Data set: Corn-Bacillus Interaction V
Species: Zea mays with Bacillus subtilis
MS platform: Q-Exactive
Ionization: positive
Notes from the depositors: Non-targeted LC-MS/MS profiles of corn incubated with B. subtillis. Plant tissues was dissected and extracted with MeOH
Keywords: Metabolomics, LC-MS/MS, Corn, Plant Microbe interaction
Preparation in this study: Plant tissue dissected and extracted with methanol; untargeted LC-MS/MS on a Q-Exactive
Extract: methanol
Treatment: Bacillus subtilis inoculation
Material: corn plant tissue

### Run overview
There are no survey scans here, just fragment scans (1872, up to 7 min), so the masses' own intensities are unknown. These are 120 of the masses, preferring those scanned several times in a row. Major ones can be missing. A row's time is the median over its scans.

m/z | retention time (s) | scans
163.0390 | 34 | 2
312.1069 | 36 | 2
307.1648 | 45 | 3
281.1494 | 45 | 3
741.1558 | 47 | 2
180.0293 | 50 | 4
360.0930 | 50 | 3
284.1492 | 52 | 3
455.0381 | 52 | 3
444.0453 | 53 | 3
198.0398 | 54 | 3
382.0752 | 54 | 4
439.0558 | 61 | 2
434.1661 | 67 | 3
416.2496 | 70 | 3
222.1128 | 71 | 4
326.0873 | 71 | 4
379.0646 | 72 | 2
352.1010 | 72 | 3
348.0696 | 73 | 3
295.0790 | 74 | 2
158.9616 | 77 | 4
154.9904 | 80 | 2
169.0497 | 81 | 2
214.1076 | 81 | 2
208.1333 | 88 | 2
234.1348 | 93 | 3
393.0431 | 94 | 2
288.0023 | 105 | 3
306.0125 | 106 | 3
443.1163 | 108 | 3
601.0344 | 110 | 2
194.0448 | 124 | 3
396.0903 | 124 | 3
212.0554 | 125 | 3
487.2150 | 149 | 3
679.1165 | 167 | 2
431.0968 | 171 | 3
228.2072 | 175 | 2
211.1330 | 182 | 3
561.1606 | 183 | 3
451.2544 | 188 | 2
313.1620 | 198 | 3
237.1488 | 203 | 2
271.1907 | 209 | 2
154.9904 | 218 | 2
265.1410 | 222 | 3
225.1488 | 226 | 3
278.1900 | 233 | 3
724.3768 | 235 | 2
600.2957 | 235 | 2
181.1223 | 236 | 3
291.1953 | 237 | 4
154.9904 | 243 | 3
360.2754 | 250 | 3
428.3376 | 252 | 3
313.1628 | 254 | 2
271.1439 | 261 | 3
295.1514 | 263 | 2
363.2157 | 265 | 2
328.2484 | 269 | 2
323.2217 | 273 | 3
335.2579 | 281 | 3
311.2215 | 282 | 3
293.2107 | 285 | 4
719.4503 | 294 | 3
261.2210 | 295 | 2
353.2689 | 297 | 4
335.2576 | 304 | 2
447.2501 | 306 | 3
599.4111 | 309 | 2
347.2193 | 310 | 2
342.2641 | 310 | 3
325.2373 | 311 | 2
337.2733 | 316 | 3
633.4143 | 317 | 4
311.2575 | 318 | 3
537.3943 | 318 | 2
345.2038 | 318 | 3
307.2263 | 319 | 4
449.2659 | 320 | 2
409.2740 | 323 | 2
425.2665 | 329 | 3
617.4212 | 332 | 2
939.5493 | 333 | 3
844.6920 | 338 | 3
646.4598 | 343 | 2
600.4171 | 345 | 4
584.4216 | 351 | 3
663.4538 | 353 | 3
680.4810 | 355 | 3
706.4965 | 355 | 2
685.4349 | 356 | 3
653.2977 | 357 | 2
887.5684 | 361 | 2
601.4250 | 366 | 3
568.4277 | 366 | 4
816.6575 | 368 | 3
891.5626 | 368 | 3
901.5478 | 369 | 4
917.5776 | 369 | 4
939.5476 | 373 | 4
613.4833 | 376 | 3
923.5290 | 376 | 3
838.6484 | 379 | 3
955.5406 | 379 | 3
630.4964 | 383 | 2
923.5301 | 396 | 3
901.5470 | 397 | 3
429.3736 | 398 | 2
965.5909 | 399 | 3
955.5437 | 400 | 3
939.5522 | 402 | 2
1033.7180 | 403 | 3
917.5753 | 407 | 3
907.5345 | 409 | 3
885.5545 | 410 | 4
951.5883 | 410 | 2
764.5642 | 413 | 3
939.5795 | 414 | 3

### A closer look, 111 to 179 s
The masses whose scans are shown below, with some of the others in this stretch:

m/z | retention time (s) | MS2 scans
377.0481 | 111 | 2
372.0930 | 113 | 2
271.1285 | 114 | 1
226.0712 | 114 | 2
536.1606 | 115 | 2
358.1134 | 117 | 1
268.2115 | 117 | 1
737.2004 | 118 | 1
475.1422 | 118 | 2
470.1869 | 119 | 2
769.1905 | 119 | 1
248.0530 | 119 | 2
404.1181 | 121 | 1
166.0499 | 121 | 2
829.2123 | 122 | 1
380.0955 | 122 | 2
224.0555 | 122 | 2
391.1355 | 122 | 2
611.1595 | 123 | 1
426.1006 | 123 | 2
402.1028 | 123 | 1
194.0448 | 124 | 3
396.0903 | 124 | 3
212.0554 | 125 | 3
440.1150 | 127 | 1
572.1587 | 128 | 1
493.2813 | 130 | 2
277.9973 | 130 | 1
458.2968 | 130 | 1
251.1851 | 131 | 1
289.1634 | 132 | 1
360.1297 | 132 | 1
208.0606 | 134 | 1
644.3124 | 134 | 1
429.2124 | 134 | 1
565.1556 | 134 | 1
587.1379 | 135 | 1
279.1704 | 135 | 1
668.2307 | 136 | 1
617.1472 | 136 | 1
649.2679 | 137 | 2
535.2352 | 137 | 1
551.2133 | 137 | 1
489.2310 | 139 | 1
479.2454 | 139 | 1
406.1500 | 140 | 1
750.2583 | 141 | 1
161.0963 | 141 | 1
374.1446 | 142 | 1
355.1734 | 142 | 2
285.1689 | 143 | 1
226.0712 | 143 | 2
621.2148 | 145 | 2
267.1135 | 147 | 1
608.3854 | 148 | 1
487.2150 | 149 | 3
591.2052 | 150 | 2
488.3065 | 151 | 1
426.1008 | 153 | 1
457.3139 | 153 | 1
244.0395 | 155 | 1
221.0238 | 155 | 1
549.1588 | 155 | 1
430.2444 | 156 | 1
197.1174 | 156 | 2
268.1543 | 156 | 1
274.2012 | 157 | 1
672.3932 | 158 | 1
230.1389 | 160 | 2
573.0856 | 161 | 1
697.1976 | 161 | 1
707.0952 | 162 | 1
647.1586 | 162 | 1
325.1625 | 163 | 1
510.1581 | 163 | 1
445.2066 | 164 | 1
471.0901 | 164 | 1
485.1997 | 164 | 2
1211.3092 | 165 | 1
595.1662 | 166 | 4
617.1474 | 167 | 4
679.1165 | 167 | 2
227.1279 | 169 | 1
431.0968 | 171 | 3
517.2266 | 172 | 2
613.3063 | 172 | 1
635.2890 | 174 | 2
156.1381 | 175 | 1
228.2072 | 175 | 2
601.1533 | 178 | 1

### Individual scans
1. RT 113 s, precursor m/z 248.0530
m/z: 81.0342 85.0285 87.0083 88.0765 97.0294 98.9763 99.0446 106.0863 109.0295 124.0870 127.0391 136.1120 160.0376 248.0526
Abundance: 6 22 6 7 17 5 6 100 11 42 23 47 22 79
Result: The ion is C10H11NNaO5+. Another ion of the same compound would help confirm this. Some main peaks are unassigned, so the spectrum may be mixed.

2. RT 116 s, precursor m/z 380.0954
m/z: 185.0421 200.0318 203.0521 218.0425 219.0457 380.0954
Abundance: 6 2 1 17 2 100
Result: [M+Na]+ of C15H19NO9; probably HMBOA + O-Hex, COc1ccc2c(c1)OC(OC1OC(CO)C(O)C(O)C1O)C(=O)N2 or a near isomer.
Peaks: m/z 185.0421 C6H10NaO5+ | m/z 200.0318 C9H7NNaO3+ | m/z 218.0425 C9H9NNaO4+ | m/z 380.0954 C15H19NNaO9+ (precursor)

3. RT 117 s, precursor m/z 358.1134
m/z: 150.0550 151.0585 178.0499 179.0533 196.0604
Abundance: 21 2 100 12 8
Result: Elutes with scan 2, and together they fit one molecule, C15H19NO9, as [M+Na]+ there and [M+H]+ here. [M+H]+ of C15H19NO9; probably HMBOA + O-Hex, COc1ccc2c(c1)OC(OC1OC(CO)C(O)C(O)C1O)C(=O)N2 or a near isomer.
Peaks: m/z 150.0550 C8H8NO2+ | m/z 178.0499 C9H8NO3+ | m/z 196.0604 C9H10NO4+

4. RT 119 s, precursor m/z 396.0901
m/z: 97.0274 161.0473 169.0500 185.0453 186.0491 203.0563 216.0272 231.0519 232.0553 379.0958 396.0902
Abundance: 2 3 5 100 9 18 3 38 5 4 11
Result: [M+Na]+ of C15H19NO10; probably DIMBOA + O-Hex, COc1ccc2c(c1)OC(OC1OC(CO)C(O)C(O)C1O)C(=O)N2O or a near isomer.
Peaks: m/z 169.0500 C8H9O4+ | m/z 185.0453 C8H9O5+ | m/z 203.0563 C9H10NNaO3+• | m/z 231.0519 C12H9NO4+• | m/z 396.0902 C15H19NNaO10+ (precursor)

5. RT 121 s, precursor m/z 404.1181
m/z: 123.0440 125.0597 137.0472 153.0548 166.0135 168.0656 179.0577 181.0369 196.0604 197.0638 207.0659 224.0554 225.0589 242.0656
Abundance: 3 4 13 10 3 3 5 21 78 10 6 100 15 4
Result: Tentatively COc1ccc2c(c1OC)OC(OC1OC(CO)C(O)C(O)C1O)C(=O)N2O or a related isomer (C16H21NO11, [M+H]+).
Peaks: m/z 137.0472 C7H7NO2+• | m/z 153.0548 C8H9O3+ | m/z 181.0369 C8H7NO4+• | m/z 196.0604 C9H10NO4+ | m/z 207.0659 C11H11O4+ | m/z 224.0554 C10H10NO5+ | m/z 242.0656 C10H12NO6+

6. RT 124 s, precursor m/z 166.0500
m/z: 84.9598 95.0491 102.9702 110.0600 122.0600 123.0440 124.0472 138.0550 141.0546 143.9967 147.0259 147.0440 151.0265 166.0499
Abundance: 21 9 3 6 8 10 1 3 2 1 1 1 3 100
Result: The ion is C8H8NO3+. Likely class: Benzoxazoles. May be an in-source fragment.
Peaks: m/z 95.0491 C6H7O+ (C2HNO2 lost) | m/z 110.0600 C6H8NO+ (C2O2 lost) | m/z 122.0600 C7H8NO+ (CO2 lost) | m/z 123.0440 C7H7O2+ (HNCO lost) | m/z 138.0550 C7H8NO2+ (CO lost) | m/z 151.0265 C7H5NO3+• | m/z 166.0499 C8H8NO3+ (precursor)

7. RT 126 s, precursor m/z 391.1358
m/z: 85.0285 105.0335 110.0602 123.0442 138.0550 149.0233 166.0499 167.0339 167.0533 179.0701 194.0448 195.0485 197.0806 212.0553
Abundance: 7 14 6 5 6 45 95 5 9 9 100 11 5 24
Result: Appears at about the same time as scan 4, and together they fit one molecule, C15H19NO10, as [M+Na]+ there and [M+NH4]+ here. [M+NH4]+ of C15H19NO10; probably DIMBOA + O-Hex, COc1ccc2c(c1)OC(OC1OC(CO)C(O)C(O)C1O)C(=O)N2O or a near isomer. Likely class: Organooxygen compounds.
Peaks: m/z 85.0285 C4H5O2+ | m/z 105.0335 C7H5O+ | m/z 110.0602 C6H8NO+ | m/z 123.0442 C7H7O2+ | m/z 138.0550 C7H8NO2+ | m/z 149.0233 C8H5O3+ | m/z 166.0499 C8H8NO3+ | m/z 167.0339 C8H7O4+ | m/z 179.0701 C10H11O3+ | m/z 194.0448 C9H8NO4+ | m/z 197.0806 C10H13O4+ | m/z 212.0553 C9H10NO5+

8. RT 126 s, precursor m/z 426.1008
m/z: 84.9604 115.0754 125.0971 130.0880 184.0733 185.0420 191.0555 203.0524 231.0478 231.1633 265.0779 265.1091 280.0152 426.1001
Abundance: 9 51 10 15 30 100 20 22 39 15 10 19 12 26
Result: Comes out with scan 5, and the two masses fit one molecule, C16H21NO11, as [M+H]+ there and [M+Na]+ here. So this ion is probably C16H21NNaO11+.
Chance of each structure for C16H21NO11 [M+Na]+: COc1ccc2c(c1OC)OC(OC1OC(CO)C(O)C(O)C1O)C(=O)N2O (0.38) | COc1ccc2c(c1)OC(O)(C1(O)C(O)OC(CO)C(O)C1O)C(=O)N2OC (0.04) | COc1cc2c(cc1OC)N(O)C(=O)C(OC1OC(CO)C(O)C(O)C1O)O2 (in silico) (0.03) | COc1c(CO)ccc2c1OC(OC1OC(CO)C(O)C(O)C1O)C(=O)N2O (0.03) | none of these (0.52)
Peaks: m/z 115.0754 C6H11O2+ | m/z 185.0420 C6H10NaO5+ | m/z 191.0555 C7H11O6+ | m/z 203.0524 C6H12NaO6+ | m/z 231.0478 C7H12NaO7+ | m/z 426.1001 C16H21NNaO11+ (precursor)

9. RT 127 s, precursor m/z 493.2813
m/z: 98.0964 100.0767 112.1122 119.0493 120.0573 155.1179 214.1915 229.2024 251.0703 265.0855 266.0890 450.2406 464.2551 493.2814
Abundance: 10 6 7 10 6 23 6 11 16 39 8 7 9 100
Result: Tentatively O=C1C2c3cc(ccc3OC2c2ccc(O)cc2)C2CC(O)=NCCCN1CCCCNCCCN2 or a related isomer (C28H36N4O4, [M+H]+). Likely class: 2-arylbenzofuran flavonoids.
Chance of each structure for C28H36N4O4 [M+H]+: O=C1C2c3cc(ccc3OC2c2ccc(O)cc2)C2CC(O)=NCCCN1CCCCNCCCN2 (0.35) | O=C1CC2NCCCNCCCCN(CCCN1)C(=O)C=Cc1ccc(O)c(c1)Oc1ccc2cc1 (0.12) | O=C1CC2NCCCNCCCCN(CCCN1)C(=O)C1c3c(cccc32)OC1c1ccc(O)cc1 (0.11) | O=C1CC2NCCCCNCCCN(CCCN1)C(=O)C1c3cc2ccc3OC1c1ccc(O)cc1 (0.06) | none of these (0.36)
Peaks: m/z 98.0964 C6H12N+ | m/z 100.0767 C5H10NO+ | m/z 112.1122 C7H14N+ | m/z 119.0493 C8H7O+ | m/z 120.0573 C8H8O+• | m/z 155.1179 C8H15N2O+ | m/z 214.1915 C11H24N3O+ | m/z 229.2024 C11H25N4O+ | m/z 251.0703 C16H11O3+ | m/z 265.0855 C17H13O3+ | m/z 450.2406 C26H32N3O4+ (C2H5N lost) | m/z 464.2551 C27H34N3O4+ (CH3N lost) | m/z 493.2814 C28H37N4O4+ (precursor)

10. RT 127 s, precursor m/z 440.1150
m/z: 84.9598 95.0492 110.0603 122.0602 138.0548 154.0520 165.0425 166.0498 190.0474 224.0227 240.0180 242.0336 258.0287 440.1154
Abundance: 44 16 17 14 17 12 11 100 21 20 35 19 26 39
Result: Reads as calcium adduct ion (CaC17H26N3O6S+).

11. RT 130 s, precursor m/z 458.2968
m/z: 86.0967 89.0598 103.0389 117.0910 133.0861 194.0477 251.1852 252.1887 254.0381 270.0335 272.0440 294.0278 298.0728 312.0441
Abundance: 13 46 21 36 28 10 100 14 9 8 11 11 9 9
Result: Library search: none. Formula: undetermined. Low-mass fragments fit 133.0861 C6H13O3+, 103.0389 C4H7O3+, 89.0598 C4H9O2+, 86.0967 C5H12N+.

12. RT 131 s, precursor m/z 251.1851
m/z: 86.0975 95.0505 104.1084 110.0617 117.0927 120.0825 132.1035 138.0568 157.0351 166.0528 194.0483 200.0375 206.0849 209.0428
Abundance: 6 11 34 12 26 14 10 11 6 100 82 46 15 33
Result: Best ion formula, uncertain: C11H24N4NaO+. Another ion of the same compound would help confirm this. Some main peaks are unassigned, so the spectrum may be mixed.

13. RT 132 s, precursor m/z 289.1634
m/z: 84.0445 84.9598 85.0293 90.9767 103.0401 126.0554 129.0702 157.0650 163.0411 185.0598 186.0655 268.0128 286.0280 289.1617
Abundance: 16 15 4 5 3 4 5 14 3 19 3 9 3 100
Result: Best ion formula, uncertain: C12H26NaO6+. Another ion of the same compound would help confirm this.

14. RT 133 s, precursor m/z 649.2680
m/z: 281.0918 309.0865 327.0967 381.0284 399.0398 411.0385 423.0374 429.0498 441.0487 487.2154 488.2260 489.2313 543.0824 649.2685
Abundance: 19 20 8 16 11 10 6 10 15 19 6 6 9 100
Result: Best ion formula, uncertain: C27H46NaO16+. Another ion of the same compound would help confirm this.
Peaks: m/z 423.0374 C12H16NaO15+ | m/z 487.2154 C21H36NaO11+ | m/z 488.2260 C23H36O11+• | m/z 649.2685 C27H46NaO16+ (precursor)

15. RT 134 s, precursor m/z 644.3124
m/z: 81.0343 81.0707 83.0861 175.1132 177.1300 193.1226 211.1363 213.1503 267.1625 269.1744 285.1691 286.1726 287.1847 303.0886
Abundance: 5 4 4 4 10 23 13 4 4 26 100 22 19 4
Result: Best ion formula, uncertain: C27H50NO16+.
Peaks: m/z 81.0343 C5H5O+ | m/z 81.0707 C6H9+ | m/z 83.0861 C6H11+ | m/z 193.1226 C12H17O2+ | m/z 211.1363 C15H17N+• | m/z 269.1744 C15H25O4+ | m/z 285.1691 C15H25O5+ | m/z 287.1847 C15H27O5+

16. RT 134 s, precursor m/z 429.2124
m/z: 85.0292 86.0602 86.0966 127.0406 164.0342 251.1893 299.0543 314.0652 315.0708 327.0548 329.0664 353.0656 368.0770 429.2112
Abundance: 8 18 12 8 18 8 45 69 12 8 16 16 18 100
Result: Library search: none. Formula: undetermined. Low-mass fragments fit 86.0966 C5H12N+, 86.0602 C4H8NO+, 85.0292 C4H5O2+.

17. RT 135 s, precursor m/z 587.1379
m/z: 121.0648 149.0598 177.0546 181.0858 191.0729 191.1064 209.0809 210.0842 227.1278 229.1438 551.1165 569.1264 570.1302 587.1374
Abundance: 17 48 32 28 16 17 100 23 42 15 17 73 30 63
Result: Ion C26H28NaO14+, likely [M+Na]+ of C26H28O14; structure open.
Peaks: m/z 121.0648 C8H9O+ | m/z 149.0598 C9H9O2+ | m/z 177.0546 C10H9O3+ | m/z 181.0858 C10H13O3+ | m/z 191.1064 C12H15O2+ | m/z 209.0809 C11H13O4+ | m/z 227.1278 C12H19O4+ | m/z 229.1438 C12H21O4+ | m/z 569.1264 C26H26NaO13+ (H2O lost) | m/z 587.1374 C26H28NaO14+ (precursor)

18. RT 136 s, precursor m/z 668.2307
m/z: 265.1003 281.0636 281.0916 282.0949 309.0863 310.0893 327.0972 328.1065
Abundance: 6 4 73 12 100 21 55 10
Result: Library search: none. Tentative formulas, best first: C29H38N3O15+ 0.24.

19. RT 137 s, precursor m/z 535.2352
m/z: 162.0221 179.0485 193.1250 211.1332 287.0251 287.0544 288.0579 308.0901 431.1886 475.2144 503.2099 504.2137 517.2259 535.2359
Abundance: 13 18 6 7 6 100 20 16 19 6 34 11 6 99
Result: Best ion formula, uncertain: C22H40NaO13+. Another ion of the same compound would help confirm this.
Peaks: m/z 179.0485 C13H7O+ | m/z 211.1332 C12H19O3+ | m/z 287.0251 C7H11O12+ | m/z 287.0544 C15H11O6+ | m/z 431.1886 C18H32NaO10+ | m/z 475.2144 C20H36NaO11+ (C2H4O2 lost) | m/z 503.2099 C21H36NaO12+ (CH4O lost) | m/z 517.2259 C22H38NaO12+ (H2O lost) | m/z 535.2359 C22H40NaO13+ (precursor)

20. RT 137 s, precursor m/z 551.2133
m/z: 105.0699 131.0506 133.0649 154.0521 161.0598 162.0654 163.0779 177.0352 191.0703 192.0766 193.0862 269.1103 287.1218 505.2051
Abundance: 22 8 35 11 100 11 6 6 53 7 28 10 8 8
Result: Ion C27H35O12+, likely [M+H]+ of C27H34O12; structure open.
Peaks: m/z 105.0699 C8H9+ | m/z 133.0649 C9H9O+ | m/z 161.0598 C10H9O2+ | m/z 191.0703 C11H11O3+ | m/z 193.0862 C11H13O3+ | m/z 505.2051 C26H33O10+ (CH2O2 lost)

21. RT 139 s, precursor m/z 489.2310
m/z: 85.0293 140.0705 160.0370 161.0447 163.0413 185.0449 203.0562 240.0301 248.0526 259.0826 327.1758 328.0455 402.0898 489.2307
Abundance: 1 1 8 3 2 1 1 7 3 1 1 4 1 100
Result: Best ion formula, uncertain: C21H38NaO11+. Another ion of the same compound would help confirm this.

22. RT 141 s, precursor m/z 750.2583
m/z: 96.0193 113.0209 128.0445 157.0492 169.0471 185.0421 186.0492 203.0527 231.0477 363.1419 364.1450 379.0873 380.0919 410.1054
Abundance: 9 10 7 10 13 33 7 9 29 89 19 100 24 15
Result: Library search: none. Tentative formulas, best first: C33H45NNaO17+ 0.15.

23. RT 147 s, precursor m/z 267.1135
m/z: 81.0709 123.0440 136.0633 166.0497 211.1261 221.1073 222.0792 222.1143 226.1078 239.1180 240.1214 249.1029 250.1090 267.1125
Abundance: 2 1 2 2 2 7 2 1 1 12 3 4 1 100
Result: Ion C16H15N2O2+, likely [M+H]+ of C16H14N2O2; structure open.
Peaks: m/z 81.0709 C6H9+ | m/z 123.0440 C7H7O2+ | m/z 136.0633 C7H8N2O+• | m/z 221.1073 C15H13N2+ (CH2O2 lost) | m/z 222.0792 C14H10N2O+• | m/z 222.1143 C15H14N2+• | m/z 239.1180 C15H15N2O+ (CO lost) | m/z 249.1029 C16H13N2O+ (H2O lost) | m/z 267.1125 C16H15N2O2+ (precursor)

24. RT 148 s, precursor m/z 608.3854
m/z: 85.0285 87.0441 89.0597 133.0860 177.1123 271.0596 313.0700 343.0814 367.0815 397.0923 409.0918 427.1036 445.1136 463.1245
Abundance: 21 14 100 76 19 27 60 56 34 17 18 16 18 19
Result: [M+NH4]+ of C26H54O14, probably HO-PEG13-OH, OCCOCCOCCOCCOCCOCCOCCOCCOCCOCCOCCOCCOCCO.

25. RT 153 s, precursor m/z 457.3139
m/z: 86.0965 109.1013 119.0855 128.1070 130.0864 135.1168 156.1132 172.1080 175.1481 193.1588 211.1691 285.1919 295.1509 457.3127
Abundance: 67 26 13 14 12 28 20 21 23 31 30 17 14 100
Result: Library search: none. Formula: undetermined. Low-mass fragments fit 135.1168 C10H15+, 130.0864 C6H12NO2+, 119.0855 C9H11+, 109.1013 C8H13+, 86.0965 C5H12N+.

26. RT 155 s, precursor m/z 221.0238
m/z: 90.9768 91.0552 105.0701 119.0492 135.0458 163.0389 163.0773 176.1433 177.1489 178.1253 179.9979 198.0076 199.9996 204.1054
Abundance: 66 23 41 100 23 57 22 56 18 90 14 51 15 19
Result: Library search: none. Formula: undetermined.

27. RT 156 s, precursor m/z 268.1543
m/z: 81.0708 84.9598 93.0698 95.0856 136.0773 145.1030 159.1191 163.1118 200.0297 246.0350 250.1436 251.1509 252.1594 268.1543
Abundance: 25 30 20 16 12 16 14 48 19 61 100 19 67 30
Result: The ion is C14H22NO4+.

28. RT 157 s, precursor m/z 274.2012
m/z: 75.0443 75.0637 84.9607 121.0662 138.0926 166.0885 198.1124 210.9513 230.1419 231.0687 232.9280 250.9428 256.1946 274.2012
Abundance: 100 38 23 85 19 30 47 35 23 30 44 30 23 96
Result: Best ion formula, uncertain: C14H28NO4+.

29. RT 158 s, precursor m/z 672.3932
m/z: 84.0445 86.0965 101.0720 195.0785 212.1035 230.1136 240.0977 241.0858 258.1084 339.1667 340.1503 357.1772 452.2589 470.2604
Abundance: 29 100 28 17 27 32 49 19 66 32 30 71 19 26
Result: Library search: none. Formula: undetermined. Low-mass fragments fit 86.0965 C5H12N+, 84.0445 C4H6NO+.

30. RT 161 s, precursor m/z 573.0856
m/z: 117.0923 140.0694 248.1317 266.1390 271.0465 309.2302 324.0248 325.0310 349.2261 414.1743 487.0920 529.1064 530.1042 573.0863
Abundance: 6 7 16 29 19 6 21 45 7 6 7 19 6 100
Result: Ion C24H22NaO15+, likely [M+Na]+ of C24H22O15; structure open.

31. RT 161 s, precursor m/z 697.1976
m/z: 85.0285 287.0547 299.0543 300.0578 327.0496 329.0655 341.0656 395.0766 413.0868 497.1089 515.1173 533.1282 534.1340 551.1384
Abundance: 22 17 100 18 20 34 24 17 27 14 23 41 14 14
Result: Best ion formula, uncertain: C31H37O18+.
Peaks: m/z 85.0285 C4H5O2+ | m/z 287.0547 C15H11O6+ | m/z 299.0543 C16H11O6+ | m/z 327.0496 C17H11O7+ | m/z 329.0655 C17H13O7+ | m/z 341.0656 C18H13O7+ | m/z 395.0766 C21H15O8+ | m/z 413.0868 C21H17O9+ | m/z 515.1173 C25H23O12+ | m/z 533.1282 C25H25O13+ | m/z 551.1384 C25H27O14+

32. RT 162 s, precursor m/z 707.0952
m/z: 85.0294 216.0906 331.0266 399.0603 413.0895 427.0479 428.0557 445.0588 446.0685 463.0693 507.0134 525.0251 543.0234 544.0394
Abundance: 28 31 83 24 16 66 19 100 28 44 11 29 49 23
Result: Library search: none. Formula: undetermined.

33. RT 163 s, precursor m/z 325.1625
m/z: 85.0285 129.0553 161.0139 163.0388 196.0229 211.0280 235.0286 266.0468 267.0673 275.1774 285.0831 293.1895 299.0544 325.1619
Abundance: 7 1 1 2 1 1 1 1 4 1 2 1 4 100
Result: Best ion formula, uncertain: C15H26NaO6+.

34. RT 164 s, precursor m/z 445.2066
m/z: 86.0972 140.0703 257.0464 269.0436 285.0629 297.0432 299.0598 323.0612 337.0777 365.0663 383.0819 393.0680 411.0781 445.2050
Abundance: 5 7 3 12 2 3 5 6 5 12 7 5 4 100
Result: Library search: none. Formula: undetermined. Low-mass fragments fit 86.0972 C5H12N+.

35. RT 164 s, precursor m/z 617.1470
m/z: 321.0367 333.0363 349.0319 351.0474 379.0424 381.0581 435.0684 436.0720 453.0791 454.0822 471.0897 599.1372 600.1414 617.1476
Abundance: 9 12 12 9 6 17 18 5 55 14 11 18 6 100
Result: [M+Na]+ of C27H30O15; probably 2''-O-rhamnosylisoorietin, CC1OC(OC2C(c3c(O)cc4oc(-c5ccc(O)c(O)c5)cc(=O)c4c3O)OC(CO)C(O)C2O)C(O)C(O)C1O or a near isomer.
Chance of each structure for C27H30O15 [M+Na]+: 2''-O-rhamnosylisoorietin, CC1OC(OC2C(c3c(O)cc4oc(-c5ccc(O)c(O)c5)cc(=O)c4c3O)OC(CO)C(O)C2O)C(O)C(O)C1O (0.33) | Orientin 2''-O-rhamnoside, CC1OC(OC2C(c3c(O)cc(O)c4c(=O)cc(-c5ccc(O)c(O)c5)oc34)OC(CO)C(O)C2O)C(O)C(O)C1O (0.04) | none of these (0.63)
Peaks: m/z 321.0367 C16H10NaO6+ | m/z 333.0363 C17H10NaO6+ | m/z 349.0319 C17H10NaO7+ | m/z 351.0474 C17H12NaO7+ | m/z 379.0424 C18H12NaO8+ | m/z 381.0581 C18H14NaO8+ | m/z 435.0684 C21H16NaO9+ | m/z 453.0791 C21H18NaO10+ | m/z 471.0897 C21H20NaO11+ | m/z 599.1372 C27H28NaO14+ (H2O lost) | m/z 617.1476 C27H30NaO15+ (precursor)

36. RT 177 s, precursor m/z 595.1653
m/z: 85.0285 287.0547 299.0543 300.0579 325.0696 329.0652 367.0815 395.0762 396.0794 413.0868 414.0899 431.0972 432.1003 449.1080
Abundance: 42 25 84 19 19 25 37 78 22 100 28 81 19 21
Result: This mass peaks at the same time as that of scan 35, and together they fit one molecule, C27H30O15, as [M+Na]+ there and [M+H]+ here. So this ion is probably C27H31O15+.
Peaks: m/z 85.0285 C4H5O2+ | m/z 287.0547 C15H11O6+ | m/z 299.0543 C16H11O6+ | m/z 325.0696 C18H13O6+ | m/z 329.0652 C17H13O7+ | m/z 367.0815 C20H15O7+ | m/z 413.0868 C21H17O9+ | m/z 431.0972 C21H19O10+ | m/z 449.1080 C21H21O11+

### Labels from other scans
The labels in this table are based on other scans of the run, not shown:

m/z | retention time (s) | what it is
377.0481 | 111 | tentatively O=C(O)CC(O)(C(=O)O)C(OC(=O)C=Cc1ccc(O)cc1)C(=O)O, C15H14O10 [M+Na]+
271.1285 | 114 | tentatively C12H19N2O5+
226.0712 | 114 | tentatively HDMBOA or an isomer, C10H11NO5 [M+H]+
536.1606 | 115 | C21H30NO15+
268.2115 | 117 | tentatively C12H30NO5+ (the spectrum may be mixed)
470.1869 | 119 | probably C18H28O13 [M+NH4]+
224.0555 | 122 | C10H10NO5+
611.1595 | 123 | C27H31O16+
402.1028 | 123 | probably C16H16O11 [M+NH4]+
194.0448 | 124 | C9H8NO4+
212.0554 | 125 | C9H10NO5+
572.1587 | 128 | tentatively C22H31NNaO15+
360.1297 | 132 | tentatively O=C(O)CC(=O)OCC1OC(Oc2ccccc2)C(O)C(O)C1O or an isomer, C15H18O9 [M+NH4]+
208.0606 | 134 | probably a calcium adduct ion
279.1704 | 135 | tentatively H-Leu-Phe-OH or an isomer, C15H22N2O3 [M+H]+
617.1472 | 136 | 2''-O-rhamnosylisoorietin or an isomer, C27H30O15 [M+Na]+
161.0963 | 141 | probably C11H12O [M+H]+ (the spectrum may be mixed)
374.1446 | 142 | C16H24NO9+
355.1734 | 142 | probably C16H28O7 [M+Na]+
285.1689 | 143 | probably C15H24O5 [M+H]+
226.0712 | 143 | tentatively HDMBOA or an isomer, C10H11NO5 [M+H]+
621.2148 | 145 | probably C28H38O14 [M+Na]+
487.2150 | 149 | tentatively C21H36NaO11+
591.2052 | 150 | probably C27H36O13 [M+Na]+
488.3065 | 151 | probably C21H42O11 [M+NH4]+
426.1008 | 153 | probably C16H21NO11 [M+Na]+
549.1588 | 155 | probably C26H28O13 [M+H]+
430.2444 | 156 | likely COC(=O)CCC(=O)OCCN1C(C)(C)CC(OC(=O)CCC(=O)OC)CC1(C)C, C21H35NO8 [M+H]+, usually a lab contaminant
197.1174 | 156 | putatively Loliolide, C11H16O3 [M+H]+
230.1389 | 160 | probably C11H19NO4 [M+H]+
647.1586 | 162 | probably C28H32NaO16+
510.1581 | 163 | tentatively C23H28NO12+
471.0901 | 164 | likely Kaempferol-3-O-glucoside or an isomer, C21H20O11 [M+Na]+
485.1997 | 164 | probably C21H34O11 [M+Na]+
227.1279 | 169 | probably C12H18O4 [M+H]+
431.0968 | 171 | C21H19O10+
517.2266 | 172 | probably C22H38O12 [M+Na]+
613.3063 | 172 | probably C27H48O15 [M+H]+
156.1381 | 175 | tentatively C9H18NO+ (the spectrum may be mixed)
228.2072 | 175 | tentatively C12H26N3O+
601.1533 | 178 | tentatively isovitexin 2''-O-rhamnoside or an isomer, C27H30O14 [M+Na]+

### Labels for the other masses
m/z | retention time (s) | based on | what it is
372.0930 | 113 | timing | probably [M+NH4]+ of the molecule that gives 377.0481 (C15H14O10)
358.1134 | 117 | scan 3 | likely HMBOA + O-Hex or an isomer, C15H19NO9 [M+H]+
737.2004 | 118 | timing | probably [2M+Na]+ of the molecule that gives 358.1134 (likely HMBOA + O-Hex or an isomer)
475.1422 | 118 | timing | probably [M+Na]+ of the molecule that gives 470.1869 (C18H28O13)
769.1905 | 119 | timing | probably [2M+Na]+ of the molecule that gives 391.1355 (likely DIMBOA + O-Hex or an isomer)
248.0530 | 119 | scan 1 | probably C10H11NNaO5+ (the spectrum may be mixed)
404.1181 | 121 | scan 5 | tentatively COc1ccc2c(c1OC)OC(OC1OC(CO)C(O)C(O)C1O)C(=O)N2O or an isomer, C16H21NO11 [M+H]+
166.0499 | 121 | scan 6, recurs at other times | C8H8NO3+ (perhaps background, or a peak's tail)
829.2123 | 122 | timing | probably [2M+Na]+ of the molecule that gives 404.1181 (C16H21NO11)
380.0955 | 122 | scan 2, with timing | probably [M+Na]+ of the molecule that gives 358.1134 (likely HMBOA + O-Hex or an isomer)
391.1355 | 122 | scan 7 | likely DIMBOA + O-Hex or an isomer, C15H19NO10 [M+NH4]+
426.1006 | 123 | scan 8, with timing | probably [M+Na]+ of the molecule that gives 404.1181 (C16H21NO11)
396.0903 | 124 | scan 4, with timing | probably [M+Na]+ of the molecule that gives 391.1355 (likely DIMBOA + O-Hex or an isomer)
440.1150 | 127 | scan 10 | probably a calcium adduct ion
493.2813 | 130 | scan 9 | tentatively O=C1C2c3cc(ccc3OC2c2ccc(O)cc2)C2CC(O)=NCCCN1CCCCNCCCN2 or an isomer, C28H36N4O4 [M+H]+
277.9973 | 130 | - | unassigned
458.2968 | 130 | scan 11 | unassigned
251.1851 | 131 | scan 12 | tentatively C11H24N4NaO+ (the spectrum may be mixed)
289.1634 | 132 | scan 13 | tentatively C12H26NaO6+
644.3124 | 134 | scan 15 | tentatively C27H50NO16+
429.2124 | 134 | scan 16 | unassigned
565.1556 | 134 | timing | probably [M+H]+ of the molecule that gives 587.1379 (C26H28O14)
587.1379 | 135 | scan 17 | probably C26H28O14 [M+Na]+
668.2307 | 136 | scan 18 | unassigned
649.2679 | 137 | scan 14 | tentatively C27H46NaO16+
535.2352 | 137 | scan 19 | tentatively C22H40NaO13+
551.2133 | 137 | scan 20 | probably C27H34O12 [M+H]+
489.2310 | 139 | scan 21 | tentatively C21H38NaO11+
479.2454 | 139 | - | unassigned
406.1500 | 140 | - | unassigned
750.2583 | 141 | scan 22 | unassigned
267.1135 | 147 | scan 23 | probably C16H14N2O2 [M+H]+
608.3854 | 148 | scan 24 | likely HO-PEG13-OH, C26H54O14 [M+NH4]+, usually a lab contaminant
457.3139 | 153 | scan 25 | unassigned
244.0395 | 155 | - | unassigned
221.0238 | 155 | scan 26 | unassigned
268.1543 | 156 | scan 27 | probably C14H22NO4+
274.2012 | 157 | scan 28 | tentatively C14H28NO4+
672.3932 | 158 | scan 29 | unassigned
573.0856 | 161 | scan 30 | probably C24H22O15 [M+Na]+
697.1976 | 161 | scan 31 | tentatively C31H37O18+
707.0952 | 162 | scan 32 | unassigned
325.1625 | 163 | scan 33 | tentatively C15H26NaO6+
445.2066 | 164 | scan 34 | unassigned
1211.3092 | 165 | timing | probably [2M+Na]+ of the molecule that gives 617.1474 (likely 2''-O-rhamnosylisoorietin or an isomer)
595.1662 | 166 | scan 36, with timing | probably [M+H]+ of the molecule that gives 617.1474 (likely 2''-O-rhamnosylisoorietin or an isomer)
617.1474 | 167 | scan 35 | likely 2''-O-rhamnosylisoorietin or an isomer, C27H30O15 [M+Na]+
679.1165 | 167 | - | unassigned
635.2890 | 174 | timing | probably [M+Na]+ of the molecule that gives 613.3063 (C27H48O15)

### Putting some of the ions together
- At 111 s, 2 masses probably come from one molecule, tentatively O=C(O)CC(O)(C(=O)O)C(OC(=O)C=Cc1ccc(O)cc1)C(=O)O (C15H14O10): 377.0481 [M+Na]+ and 372.0930 [M+NH4]+.
- At 117 s, 3 masses probably come from one molecule, likely HMBOA + O-Hex or an isomer (C15H19NO9): 358.1134 [M+H]+, 380.0955 [M+Na]+ and 737.2004 [2M+Na]+.
- At 119 s, 2 masses probably come from one molecule, C18H28O13: 470.1869 [M+NH4]+ and 475.1422 [M+Na]+.
- At 121 s, 3 masses probably come from one molecule, tentatively COc1ccc2c(c1OC)OC(OC1OC(CO)C(O)C(O)C1O)C(=O)N2O or an isomer (C16H21NO11): 404.1181 [M+H]+, 426.1006 [M+Na]+ and 829.2123 [2M+Na]+.
- At 122 s, 3 masses probably come from one molecule, likely DIMBOA + O-Hex or an isomer (C15H19NO10): 391.1355 [M+NH4]+, 396.0903 [M+Na]+ and 769.1905 [2M+Na]+.
- At 135 s, 2 masses probably come from one molecule, C26H28O14: 587.1379 [M+Na]+ and 565.1556 [M+H]+.
- At 167 s, 3 masses probably come from one molecule, likely 2''-O-rhamnosylisoorietin or an isomer (C27H30O15): 617.1474 [M+Na]+, 595.1662 [M+H]+ and 1211.3092 [2M+Na]+.
- At 172 s, 2 masses probably come from one molecule, C27H48O15: 613.3063 [M+H]+ and 635.2890 [M+Na]+.